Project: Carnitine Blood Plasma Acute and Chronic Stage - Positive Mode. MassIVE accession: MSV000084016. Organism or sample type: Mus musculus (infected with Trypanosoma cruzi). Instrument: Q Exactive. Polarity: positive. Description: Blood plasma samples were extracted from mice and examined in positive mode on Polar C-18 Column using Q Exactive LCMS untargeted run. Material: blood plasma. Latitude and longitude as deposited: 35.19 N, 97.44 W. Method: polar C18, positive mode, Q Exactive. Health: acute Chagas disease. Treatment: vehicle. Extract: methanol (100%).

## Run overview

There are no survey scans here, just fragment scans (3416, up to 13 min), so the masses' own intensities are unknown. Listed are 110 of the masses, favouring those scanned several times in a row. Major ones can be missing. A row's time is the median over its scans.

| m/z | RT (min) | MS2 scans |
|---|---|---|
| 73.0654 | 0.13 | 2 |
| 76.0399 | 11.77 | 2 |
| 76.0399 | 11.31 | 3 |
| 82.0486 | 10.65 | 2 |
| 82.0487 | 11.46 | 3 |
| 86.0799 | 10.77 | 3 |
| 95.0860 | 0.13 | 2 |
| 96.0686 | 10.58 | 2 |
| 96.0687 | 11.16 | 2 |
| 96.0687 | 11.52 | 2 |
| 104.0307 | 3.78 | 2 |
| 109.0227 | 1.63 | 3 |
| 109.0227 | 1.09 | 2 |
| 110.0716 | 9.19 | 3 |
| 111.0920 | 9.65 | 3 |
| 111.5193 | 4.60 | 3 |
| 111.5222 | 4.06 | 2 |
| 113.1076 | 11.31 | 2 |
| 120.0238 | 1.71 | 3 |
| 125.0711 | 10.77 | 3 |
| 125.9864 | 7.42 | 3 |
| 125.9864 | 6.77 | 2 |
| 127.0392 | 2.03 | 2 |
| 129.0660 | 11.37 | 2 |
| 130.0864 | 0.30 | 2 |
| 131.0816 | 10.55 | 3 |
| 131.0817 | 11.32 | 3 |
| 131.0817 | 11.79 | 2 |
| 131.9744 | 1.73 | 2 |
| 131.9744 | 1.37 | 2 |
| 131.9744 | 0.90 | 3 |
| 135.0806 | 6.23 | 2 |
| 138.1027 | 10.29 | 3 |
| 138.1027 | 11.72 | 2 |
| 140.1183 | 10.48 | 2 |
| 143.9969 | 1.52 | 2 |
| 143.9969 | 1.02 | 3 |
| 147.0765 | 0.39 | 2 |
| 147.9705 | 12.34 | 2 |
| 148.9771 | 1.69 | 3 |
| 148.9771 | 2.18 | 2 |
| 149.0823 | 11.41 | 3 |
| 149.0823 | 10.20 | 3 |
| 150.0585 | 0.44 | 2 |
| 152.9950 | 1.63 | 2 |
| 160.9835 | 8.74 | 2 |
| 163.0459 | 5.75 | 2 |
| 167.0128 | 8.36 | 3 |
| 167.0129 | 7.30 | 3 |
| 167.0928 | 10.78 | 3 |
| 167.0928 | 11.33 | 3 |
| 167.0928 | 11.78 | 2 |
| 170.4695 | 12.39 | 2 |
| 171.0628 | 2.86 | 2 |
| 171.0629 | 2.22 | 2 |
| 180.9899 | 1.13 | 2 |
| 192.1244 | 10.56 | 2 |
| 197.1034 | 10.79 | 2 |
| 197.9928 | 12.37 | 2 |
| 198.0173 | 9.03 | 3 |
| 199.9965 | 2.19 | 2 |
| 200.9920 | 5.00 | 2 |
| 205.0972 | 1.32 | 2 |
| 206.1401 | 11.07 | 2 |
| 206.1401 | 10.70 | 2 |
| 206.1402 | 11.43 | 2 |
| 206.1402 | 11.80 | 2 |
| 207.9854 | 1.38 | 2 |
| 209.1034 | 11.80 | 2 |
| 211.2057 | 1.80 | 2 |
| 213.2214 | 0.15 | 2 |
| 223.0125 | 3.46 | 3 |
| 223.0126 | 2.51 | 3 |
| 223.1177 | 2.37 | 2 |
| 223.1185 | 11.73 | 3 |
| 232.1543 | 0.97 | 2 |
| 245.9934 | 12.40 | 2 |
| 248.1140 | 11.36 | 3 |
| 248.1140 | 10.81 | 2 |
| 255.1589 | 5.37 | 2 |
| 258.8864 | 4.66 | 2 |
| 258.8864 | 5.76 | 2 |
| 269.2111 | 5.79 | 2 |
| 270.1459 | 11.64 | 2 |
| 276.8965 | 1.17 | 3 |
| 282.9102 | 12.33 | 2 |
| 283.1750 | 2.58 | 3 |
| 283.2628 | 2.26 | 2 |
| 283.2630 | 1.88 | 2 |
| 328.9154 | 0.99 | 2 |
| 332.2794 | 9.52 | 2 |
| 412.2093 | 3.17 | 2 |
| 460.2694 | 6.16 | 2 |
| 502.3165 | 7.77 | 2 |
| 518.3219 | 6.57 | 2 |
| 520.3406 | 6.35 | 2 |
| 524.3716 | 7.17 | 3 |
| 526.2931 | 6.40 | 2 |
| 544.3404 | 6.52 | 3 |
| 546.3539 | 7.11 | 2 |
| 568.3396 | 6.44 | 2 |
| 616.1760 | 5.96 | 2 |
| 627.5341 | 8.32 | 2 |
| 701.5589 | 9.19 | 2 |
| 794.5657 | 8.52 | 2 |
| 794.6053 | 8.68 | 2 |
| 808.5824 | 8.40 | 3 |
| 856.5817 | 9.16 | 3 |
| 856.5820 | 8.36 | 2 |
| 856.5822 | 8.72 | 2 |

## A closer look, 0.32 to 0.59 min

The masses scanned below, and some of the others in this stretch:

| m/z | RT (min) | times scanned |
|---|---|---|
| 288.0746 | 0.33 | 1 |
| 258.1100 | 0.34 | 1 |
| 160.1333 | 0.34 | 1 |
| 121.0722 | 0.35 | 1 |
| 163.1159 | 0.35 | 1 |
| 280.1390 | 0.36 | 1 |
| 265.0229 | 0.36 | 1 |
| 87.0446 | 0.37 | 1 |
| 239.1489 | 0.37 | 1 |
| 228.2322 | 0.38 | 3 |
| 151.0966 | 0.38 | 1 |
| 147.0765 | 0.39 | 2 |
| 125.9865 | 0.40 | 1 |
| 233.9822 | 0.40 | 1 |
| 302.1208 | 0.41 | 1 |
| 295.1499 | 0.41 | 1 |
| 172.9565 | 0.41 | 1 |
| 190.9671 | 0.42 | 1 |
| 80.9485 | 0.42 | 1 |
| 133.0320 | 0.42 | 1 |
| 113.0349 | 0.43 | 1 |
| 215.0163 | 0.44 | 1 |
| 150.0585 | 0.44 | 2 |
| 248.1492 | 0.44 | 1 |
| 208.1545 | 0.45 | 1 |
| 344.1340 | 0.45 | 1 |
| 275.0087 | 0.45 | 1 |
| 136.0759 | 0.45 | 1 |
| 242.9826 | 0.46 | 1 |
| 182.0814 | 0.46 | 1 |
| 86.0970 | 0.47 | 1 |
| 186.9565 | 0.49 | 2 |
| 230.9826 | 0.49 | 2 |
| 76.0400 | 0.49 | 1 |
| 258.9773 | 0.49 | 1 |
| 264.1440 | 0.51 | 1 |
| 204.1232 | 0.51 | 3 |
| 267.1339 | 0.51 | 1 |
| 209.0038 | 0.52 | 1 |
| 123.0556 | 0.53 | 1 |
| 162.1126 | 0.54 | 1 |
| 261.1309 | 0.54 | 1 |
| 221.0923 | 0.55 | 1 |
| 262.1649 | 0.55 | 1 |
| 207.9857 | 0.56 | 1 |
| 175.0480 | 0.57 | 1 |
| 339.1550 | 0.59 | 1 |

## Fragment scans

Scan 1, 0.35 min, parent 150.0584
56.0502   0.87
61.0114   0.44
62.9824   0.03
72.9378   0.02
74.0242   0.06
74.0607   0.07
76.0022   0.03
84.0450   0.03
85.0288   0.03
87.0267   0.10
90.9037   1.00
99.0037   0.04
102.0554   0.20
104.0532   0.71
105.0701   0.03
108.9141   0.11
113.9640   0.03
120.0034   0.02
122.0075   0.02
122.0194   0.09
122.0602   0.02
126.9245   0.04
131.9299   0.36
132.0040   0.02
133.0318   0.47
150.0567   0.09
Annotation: Likely Methionine, CSCCC(N)C(=O)O (C5H11NO2S, [M+H]+). (p = 0.84). Class: Carboxylic acids and derivatives.
Possible structures for C5H11NO2S [M+H]+ (probability): Methionine, CSCCC(N)C(=O)O (0.84); not listed (0.16)
Fragment ions: 56.0502 C3H6N+ loss of C2H6O2S; 61.0114 C2H5S+ loss of C3H7NO2; 74.0242 C2H4NO2+ loss of C3H8S; 74.0607 C3H8NO+ loss of C2H4OS; 87.0267 C4H7S+ loss of CH5NO2; 102.0554 C4H8NO2+ loss of CH4S; 104.0532 C4H10NS+ loss of CH2O2; 133.0318 C5H9O2S+ loss of NH3

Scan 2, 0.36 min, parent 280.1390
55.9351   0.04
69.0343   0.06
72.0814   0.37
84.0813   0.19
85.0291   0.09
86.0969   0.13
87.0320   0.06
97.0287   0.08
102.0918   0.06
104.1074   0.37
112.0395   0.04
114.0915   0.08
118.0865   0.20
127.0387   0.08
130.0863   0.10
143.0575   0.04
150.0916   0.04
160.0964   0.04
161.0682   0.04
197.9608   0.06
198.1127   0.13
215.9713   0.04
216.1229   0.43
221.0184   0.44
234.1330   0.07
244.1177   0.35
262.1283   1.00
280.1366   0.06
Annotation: Likely formula C11H21NO7 ([M+H]+, ion C11H22NO7+). (p = 0.99). Class: Carboxylic acids and derivatives.
Possible structures for C11H21NO7 [M+H]+ (probability): N-(1-Deoxy-1-fructosyl)valine, CC(C)C(NCC1(O)OC(CO)C(O)C1O)C(=O)O (0.07); N-(1-deoxy-fructopyranos-1-yl)-valine betaine, CC(C)C(NCC1(O)OCC(O)C(O)C1O)C(=O)O (0.06); CC(C)C(NC(C=O)C(O)C(O)C(O)CO)C(=O)O (0.05); CC(C)C(NCC(=O)C(O)C(O)C(O)CO)C(=O)O (0.05); not listed (0.77)
Fragment ions: 69.0343 C4H5O+; 72.0814 C4H10N+; 84.0813 C5H10N+; 85.0291 C4H5O2+; 86.0969 C5H12N+; 97.0287 C5H5O2+; 102.0918 C5H12NO+; 104.1074 C5H14NO+; 112.0395 C5H6NO2+; 114.0915 C6H12NO+; 118.0865 C5H12NO2+; 127.0387 C6H7O3+; 130.0863 C6H12NO2+; 198.1127 C10H16NO3+; 216.1229 C10H18NO4+ loss of CH2O2 + H2O; 244.1177 C11H18NO5+ loss of 2 H2O; 262.1283 C11H20NO6+ loss of H2O; 280.1366 precursor

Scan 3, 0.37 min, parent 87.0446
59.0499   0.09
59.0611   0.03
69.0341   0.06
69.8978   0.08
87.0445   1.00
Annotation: Likely formula C4H6O2 ([M+H]+, ion C4H7O2+). (p = 0.78).
Fragment ions: 59.0499 C3H7O+ loss of CO; 69.0341 C4H5O+ loss of H2O; 87.0445 precursor

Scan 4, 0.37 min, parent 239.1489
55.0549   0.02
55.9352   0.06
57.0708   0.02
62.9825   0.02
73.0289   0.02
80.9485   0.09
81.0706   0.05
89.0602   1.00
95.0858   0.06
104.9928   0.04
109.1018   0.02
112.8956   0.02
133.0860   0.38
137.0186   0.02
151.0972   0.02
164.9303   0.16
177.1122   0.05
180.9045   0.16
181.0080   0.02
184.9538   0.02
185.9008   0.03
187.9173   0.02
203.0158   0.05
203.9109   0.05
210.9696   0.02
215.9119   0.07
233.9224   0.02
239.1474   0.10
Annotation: Likely pentaethylene glycol, OCCOCCOCCOCCOCCO (C10H22O6, [M+H]+). (p = 0.74). Class: Organooxygen compounds.
Possible structures for C10H22O6 [M+H]+ (probability): pentaethylene glycol, OCCOCCOCCOCCOCCO (0.74); not listed (0.26)
Fragment ions: 81.0706 C6H9+; 89.0602 C4H9O2+; 95.0858 C7H11+; 133.0860 C6H13O3+; 177.1122 C8H17O4+ loss of C2H6O2; 239.1474 precursor

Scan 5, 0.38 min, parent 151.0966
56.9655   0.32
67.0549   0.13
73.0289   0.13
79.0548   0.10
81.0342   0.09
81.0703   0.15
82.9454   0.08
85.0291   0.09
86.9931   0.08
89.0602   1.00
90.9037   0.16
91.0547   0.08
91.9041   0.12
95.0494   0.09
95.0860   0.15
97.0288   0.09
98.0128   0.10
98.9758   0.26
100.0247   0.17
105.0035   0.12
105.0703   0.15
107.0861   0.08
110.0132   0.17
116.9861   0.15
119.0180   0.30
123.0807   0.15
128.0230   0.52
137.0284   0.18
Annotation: Likely Triethylene glycol, OCCOCCOCCO (C6H14O4, [M+H]+). Much of the strong signal is not assigned to this ion.

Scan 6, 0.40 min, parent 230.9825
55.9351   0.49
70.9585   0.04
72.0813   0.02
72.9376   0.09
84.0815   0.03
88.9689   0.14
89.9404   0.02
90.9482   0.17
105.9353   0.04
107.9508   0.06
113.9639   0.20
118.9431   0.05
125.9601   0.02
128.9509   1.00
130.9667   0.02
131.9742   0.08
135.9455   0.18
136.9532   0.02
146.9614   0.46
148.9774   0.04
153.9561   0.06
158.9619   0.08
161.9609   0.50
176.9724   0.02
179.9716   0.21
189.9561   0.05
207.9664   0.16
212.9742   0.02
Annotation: Likely inorganic or metal-containing ion. (p = 0.80)

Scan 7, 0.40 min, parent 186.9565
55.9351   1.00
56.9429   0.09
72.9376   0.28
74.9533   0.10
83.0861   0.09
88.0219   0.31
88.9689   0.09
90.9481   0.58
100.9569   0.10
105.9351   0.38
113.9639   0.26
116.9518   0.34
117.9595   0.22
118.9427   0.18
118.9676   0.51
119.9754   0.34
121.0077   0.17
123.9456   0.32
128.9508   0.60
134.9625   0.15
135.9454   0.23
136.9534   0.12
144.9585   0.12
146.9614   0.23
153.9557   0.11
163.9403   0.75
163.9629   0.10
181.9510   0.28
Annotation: Likely inorganic or metal-containing ion. (p = 0.80)

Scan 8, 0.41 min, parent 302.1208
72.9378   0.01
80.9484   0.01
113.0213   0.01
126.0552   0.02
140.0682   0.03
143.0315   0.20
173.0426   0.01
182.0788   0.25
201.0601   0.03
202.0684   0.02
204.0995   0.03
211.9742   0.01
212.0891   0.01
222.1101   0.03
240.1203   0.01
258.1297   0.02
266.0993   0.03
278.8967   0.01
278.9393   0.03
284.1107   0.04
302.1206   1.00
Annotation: Elutes with scan 2, and the two masses fit one molecule, C11H21NO7, as [M+H]+ there and [M+Na]+ here. That would make the ion C11H21NNaO7+.
Possible structures for C11H21NO7 [M+Na]+ (probability): CC(C)C(NC(C=O)C(O)C(O)C(O)CO)C(=O)O (0.13); N-(1-deoxy-fructopyranos-1-yl)-valine betaine, CC(C)C(NCC1(O)OCC(O)C(O)C1O)C(=O)O (0.05); not listed (0.82)
Fragment ions: 126.0552 C6H8NO2+; 140.0682 C5H11NNaO2+; 143.0315 C4H8NaO4+; 182.0788 C7H13NNaO3+; 202.0684 C6H13NNaO5+; 222.1101 C10H17NNaO3+ loss of CH4O4; 284.1107 C11H19NNaO6+ loss of H2O; 302.1206 precursor

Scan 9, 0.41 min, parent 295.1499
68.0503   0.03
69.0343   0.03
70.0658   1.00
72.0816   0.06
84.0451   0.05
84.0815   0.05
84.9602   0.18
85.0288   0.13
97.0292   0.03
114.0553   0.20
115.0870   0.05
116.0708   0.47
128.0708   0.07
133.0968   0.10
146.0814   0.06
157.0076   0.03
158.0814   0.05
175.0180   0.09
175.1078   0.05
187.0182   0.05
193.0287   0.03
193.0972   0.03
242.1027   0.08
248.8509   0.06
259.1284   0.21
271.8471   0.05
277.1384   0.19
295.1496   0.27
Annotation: Likely formula C11H22N2O7 ([M+H]+, ion C11H23N2O7+). (p = 0.96).
Fragment ions: 70.0658 C4H8N+; 72.0816 C4H10N+; 84.0451 C4H6NO+; 84.0815 C5H10N+; 85.0288 C4H5O2+; 114.0553 C5H8NO2+; 115.0870 C5H11N2O+; 116.0708 C5H10NO2+; 128.0708 C6H10NO2+; 133.0968 C5H13N2O2+; 146.0814 C6H12NO3+; 158.0814 C7H12NO3+; 175.1078 C7H15N2O3+; 242.1027 C11H16NO5+ loss of 2 H2O + NH3; 259.1284 C11H19N2O5+ loss of 2 H2O; 295.1496 precursor

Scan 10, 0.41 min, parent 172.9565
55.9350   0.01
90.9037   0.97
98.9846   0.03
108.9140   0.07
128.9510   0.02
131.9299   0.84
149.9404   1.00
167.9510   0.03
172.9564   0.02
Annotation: Likely inorganic or metal-containing ion. (p = 0.80)

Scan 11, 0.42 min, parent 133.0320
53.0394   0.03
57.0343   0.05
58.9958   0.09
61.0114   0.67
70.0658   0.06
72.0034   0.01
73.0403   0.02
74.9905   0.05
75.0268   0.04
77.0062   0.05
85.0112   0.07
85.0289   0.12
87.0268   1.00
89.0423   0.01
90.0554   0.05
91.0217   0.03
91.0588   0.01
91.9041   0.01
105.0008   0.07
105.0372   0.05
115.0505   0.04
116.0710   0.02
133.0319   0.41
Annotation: Elutes with scan 1, and the two masses fit one molecule, C5H11NO2S, as [M+H]+ there and [M+H-NH3]+ here. That would make the ion C5H9O2S+.
Possible structures for C5H8O2S [M+H]+ (probability): 3-methylsulfanyloxolan-2-one, CSC1CCOC1=O (0.42); not listed (0.58)
Fragment ions: 57.0343 C3H5O+ loss of C2H4OS; 58.9958 C2H3S+ loss of C3H6O2; 61.0114 C2H5S+ loss of C3H4O2; 74.9905 C2H3OS+ loss of C3H6O; 77.0062 C2H5OS+ loss of C3H4O; 85.0112 C4H5S+ loss of CH4O2; 85.0289 C4H5O2+ loss of CH4S; 87.0268 C4H7S+ loss of CH2O2; 105.0008 C3H5O2S+ loss of C2H4; 105.0372 C4H9OS+ loss of CO; 133.0319 precursor

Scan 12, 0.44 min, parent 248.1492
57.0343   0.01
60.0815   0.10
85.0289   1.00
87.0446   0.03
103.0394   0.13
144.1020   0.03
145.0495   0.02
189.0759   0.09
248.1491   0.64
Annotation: C11H21NO5, seen as [M+H]+: CAR 4:0;O. The places of the oxygens and of any double bond are not determined.
Fragment ions: 60.0815 C3H10N+; 85.0289 C4H5O2+; 103.0394 C4H7O3+; 144.1020 C7H14NO2+; 189.0759 C8H13O5+ loss of C3H9N; 248.1491 precursor

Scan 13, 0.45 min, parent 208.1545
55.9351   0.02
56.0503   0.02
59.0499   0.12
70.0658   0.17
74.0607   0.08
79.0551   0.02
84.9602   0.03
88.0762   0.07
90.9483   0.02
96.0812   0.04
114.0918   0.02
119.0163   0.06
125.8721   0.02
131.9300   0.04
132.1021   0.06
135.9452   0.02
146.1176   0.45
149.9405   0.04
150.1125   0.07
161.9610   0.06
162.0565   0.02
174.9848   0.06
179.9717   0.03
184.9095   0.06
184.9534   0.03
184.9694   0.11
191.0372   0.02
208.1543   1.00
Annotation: Ion formula C9H22NO4+; adduct and structure open. (p = 0.98).
Fragment ions: 56.0503 C3H6N+; 59.0499 C3H7O+; 70.0658 C4H8N+; 74.0607 C3H8NO+; 88.0762 C4H10NO+; 96.0812 C6H10N+; 114.0918 C6H12NO+; 132.1021 C6H14NO2+ loss of C3H8O2; 146.1176 C7H16NO2+ loss of C2H6O2; 150.1125 C6H16NO3+ loss of C3H6O; 208.1543 precursor

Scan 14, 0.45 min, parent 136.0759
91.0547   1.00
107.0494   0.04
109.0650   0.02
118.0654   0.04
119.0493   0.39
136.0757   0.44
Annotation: Ion formula C8H10NO+; adduct and structure open. Possibly formed in the source. (p = 1.00).
Fragment ions: 91.0547 C7H7+ loss of CH3NO; 107.0494 C7H7O+ loss of CH3N; 119.0493 C8H7O+ loss of NH3; 136.0757 precursor

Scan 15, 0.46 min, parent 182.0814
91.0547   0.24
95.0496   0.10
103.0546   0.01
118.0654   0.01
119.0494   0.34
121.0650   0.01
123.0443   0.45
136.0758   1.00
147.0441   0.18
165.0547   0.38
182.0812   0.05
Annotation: Ion formula C9H12NO3+; adduct and structure open. (p = 1.00). Class: Carboxylic acids and derivatives.
Fragment ions: 91.0547 C7H7+ loss of C2H5NO3; 95.0496 C6H7O+ loss of C3H5NO2; 119.0494 C8H7O+ loss of CH5NO2; 123.0443 C7H7O2+ loss of C2H5NO; 136.0758 C8H10NO+ loss of CH2O2; 147.0441 C9H7O2+ loss of H2O + NH3; 165.0547 C9H9O3+ loss of NH3; 182.0812 precursor

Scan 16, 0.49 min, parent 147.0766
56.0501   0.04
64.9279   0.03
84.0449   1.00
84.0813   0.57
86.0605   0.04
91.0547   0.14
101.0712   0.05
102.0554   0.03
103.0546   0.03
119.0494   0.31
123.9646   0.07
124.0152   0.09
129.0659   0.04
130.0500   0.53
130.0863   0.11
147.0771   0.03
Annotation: [M+H]+ of C5H10N2O3: Glutamine, NC(=O)CCC(N)C(=O)O. (p = 0.92).
Possible structures for C5H10N2O3 [M+H]+ (probability): Glutamine, NC(=O)CCC(N)C(=O)O (0.92); not listed (0.08)
Fragment ions: 84.0449 C4H6NO+ loss of CH5NO2; 101.0712 C4H9N2O+ loss of CH2O2; 129.0659 C5H9N2O2+ loss of H2O; 130.0500 C5H8NO3+ loss of NH3; 147.0771 precursor

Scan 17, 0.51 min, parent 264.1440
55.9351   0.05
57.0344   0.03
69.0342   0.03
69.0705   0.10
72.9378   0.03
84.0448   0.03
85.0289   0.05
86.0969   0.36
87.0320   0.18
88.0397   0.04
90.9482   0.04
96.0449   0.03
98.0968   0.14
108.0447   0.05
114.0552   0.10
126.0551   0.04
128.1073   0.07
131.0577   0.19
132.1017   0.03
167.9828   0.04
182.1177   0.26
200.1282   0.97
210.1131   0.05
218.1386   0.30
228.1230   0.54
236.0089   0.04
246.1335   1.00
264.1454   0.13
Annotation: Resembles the [M+H]+ spectrum of a known compound (CC(C)(C)C(N)C(=O)OCC(=O)C(O)C(O)C(O)CO, m/z 294.1547); the precursor differs by -CH2O. Ion C11H22NO6+, neutral C11H21NO6. Treat the relationship as a lead only.
Fragment ions: 69.0705 C5H9+; 85.0289 C4H5O2+; 86.0969 C5H12N+; 98.0968 C6H12N+; 126.0551 C6H8NO2+; 128.1073 C7H14NO+; 132.1017 C6H14NO2+; 182.1177 C10H16NO2+; 200.1282 C10H18NO3+ loss of CH2O2 + H2O; 210.1131 C11H16NO3+ loss of 3 H2O; 218.1386 C10H20NO4+ loss of CH2O2; 228.1230 C11H18NO4+ loss of 2 H2O; 246.1335 C11H20NO5+ loss of H2O; 264.1454 precursor

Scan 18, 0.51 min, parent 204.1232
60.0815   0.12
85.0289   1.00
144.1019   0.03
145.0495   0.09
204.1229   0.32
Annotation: Ion formula C9H18NO4+; adduct and structure open. (p = 1.00). Class: Carboxylic acids and derivatives.
Fragment ions: 60.0815 C3H10N+; 85.0289 C4H5O2+; 145.0495 C6H9O4+ loss of C3H9N; 204.1229 precursor

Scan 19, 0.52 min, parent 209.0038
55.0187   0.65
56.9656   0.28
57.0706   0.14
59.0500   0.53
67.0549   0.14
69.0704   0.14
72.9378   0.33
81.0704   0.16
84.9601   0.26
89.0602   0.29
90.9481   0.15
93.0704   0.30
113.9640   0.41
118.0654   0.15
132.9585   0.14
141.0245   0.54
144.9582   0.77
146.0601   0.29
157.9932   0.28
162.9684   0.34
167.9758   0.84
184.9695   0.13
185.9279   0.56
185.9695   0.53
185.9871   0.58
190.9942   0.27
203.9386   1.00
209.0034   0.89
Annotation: Precursor loses H2O to 190.9942. By mass alone: 55.0187 C3H3O+. Formula: undetermined. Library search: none.

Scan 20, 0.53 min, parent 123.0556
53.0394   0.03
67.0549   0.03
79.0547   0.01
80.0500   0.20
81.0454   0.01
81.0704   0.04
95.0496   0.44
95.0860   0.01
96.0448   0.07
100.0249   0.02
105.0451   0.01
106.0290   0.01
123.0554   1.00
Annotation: Ion formula C6H7N2O+; adduct and structure open.

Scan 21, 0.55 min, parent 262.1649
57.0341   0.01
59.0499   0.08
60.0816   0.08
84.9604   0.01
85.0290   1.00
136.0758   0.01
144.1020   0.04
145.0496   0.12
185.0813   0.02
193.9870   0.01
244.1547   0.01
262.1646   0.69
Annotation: Lipid: CAR 5:0;O (C12H23NO5, [M+H]+).
Fragment ions: 59.0499 C3H7O+; 60.0816 C3H10N+; 85.0290 C4H5O2+; 145.0496 C6H9O4+; 262.1646 precursor

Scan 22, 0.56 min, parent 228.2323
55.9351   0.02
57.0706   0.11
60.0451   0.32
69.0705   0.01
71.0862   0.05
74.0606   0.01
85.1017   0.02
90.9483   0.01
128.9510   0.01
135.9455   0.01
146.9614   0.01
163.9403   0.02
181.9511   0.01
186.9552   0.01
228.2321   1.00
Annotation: Likely formula C14H29NO ([M+H]+, ion C14H30NO+). (p = 0.94).
Possible structures for C14H29NO [M+H]+ (probability): N-dodecylacetamide, CCCCCCCCCCCCNC(C)=O (0.48); not listed (0.52)
Fragment ions: 57.0706 C4H9+; 60.0451 C2H6NO+; 71.0862 C5H11+; 85.1017 C6H13+; 228.2321 precursor

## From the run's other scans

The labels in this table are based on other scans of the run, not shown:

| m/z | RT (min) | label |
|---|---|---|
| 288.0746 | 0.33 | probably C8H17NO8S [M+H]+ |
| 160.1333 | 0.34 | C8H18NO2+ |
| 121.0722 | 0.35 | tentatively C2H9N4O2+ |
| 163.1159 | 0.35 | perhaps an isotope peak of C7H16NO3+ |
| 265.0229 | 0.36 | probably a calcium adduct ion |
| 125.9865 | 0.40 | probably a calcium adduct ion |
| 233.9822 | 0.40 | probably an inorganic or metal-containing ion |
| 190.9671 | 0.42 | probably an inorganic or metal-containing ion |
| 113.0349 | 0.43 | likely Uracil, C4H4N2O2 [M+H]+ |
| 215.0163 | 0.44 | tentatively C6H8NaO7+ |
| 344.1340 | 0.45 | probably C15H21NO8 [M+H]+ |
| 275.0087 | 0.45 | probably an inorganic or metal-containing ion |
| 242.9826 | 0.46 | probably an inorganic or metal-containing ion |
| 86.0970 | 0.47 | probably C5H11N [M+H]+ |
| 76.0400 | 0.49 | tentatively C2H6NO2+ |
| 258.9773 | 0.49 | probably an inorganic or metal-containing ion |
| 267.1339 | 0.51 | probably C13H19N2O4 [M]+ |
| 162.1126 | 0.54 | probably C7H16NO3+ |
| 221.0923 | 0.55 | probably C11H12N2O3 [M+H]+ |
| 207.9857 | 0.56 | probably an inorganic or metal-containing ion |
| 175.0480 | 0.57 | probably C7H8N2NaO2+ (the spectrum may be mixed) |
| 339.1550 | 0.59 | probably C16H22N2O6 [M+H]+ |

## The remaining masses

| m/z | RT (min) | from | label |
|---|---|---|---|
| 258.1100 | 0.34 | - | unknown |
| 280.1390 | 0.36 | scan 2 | probably C11H21NO7 [M+H]+ |
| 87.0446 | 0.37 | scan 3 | probably C4H6O2 [M+H]+ |
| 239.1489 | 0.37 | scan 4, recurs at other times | likely pentaethylene glycol, C10H22O6 [M+H]+, usually a lab contaminant (perhaps background, or a peak's tail) |
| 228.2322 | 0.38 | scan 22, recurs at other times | probably C14H29NO [M+H]+ (perhaps background, or a peak's tail) |
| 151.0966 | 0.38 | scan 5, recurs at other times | likely Triethylene glycol, C6H14O4 [M+H]+ (the spectrum may be mixed), usually a lab contaminant (perhaps background, or a peak's tail) |
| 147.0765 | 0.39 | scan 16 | Glutamine, C5H10N2O3 [M+H]+ |
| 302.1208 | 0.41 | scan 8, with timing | probably [M+Na]+ of the molecule that gives 280.1390 (C11H21NO7) |
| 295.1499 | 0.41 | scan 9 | probably C11H22N2O7 [M+H]+ |
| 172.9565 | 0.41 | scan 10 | probably an inorganic or metal-containing ion |
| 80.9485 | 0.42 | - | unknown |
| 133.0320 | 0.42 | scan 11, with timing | probably [M+H-NH3]+ of the molecule that gives 150.0585 (likely Methionine) |
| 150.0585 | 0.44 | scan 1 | likely Methionine, C5H11NO2S [M+H]+ |
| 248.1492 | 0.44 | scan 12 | putatively CAR 4:0;O, C11H21NO5 [M+H]+ |
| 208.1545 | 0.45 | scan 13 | C9H22NO4+ |
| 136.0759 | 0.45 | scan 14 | C8H10NO+ |
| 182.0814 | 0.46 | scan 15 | C9H12NO3+ |
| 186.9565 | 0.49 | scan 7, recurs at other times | probably an inorganic or metal-containing ion (perhaps background, or a peak's tail) |
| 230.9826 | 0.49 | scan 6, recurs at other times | probably an inorganic or metal-containing ion (perhaps background, or a peak's tail) |
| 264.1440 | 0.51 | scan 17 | probably C11H21NO6 [M+H]+ |
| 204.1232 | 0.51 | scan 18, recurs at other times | C9H18NO4+ (perhaps background, or a peak's tail) |
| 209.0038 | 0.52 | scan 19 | unknown |
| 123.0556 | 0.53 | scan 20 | probably C6H7N2O+ |
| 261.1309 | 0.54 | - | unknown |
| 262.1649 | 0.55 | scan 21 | CAR 5:0;O, C12H23NO5 [M+H]+ |

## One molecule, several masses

- At 0.36 min, 2 masses probably come from one molecule, C11H21NO7: 280.1390 [M+H]+ and 302.1208 [M+Na]+.
- At 0.44 min, 2 masses probably come from one molecule, likely Methionine (C5H11NO2S): 150.0585 [M+H]+ and 133.0320 [M+H-NH3]+.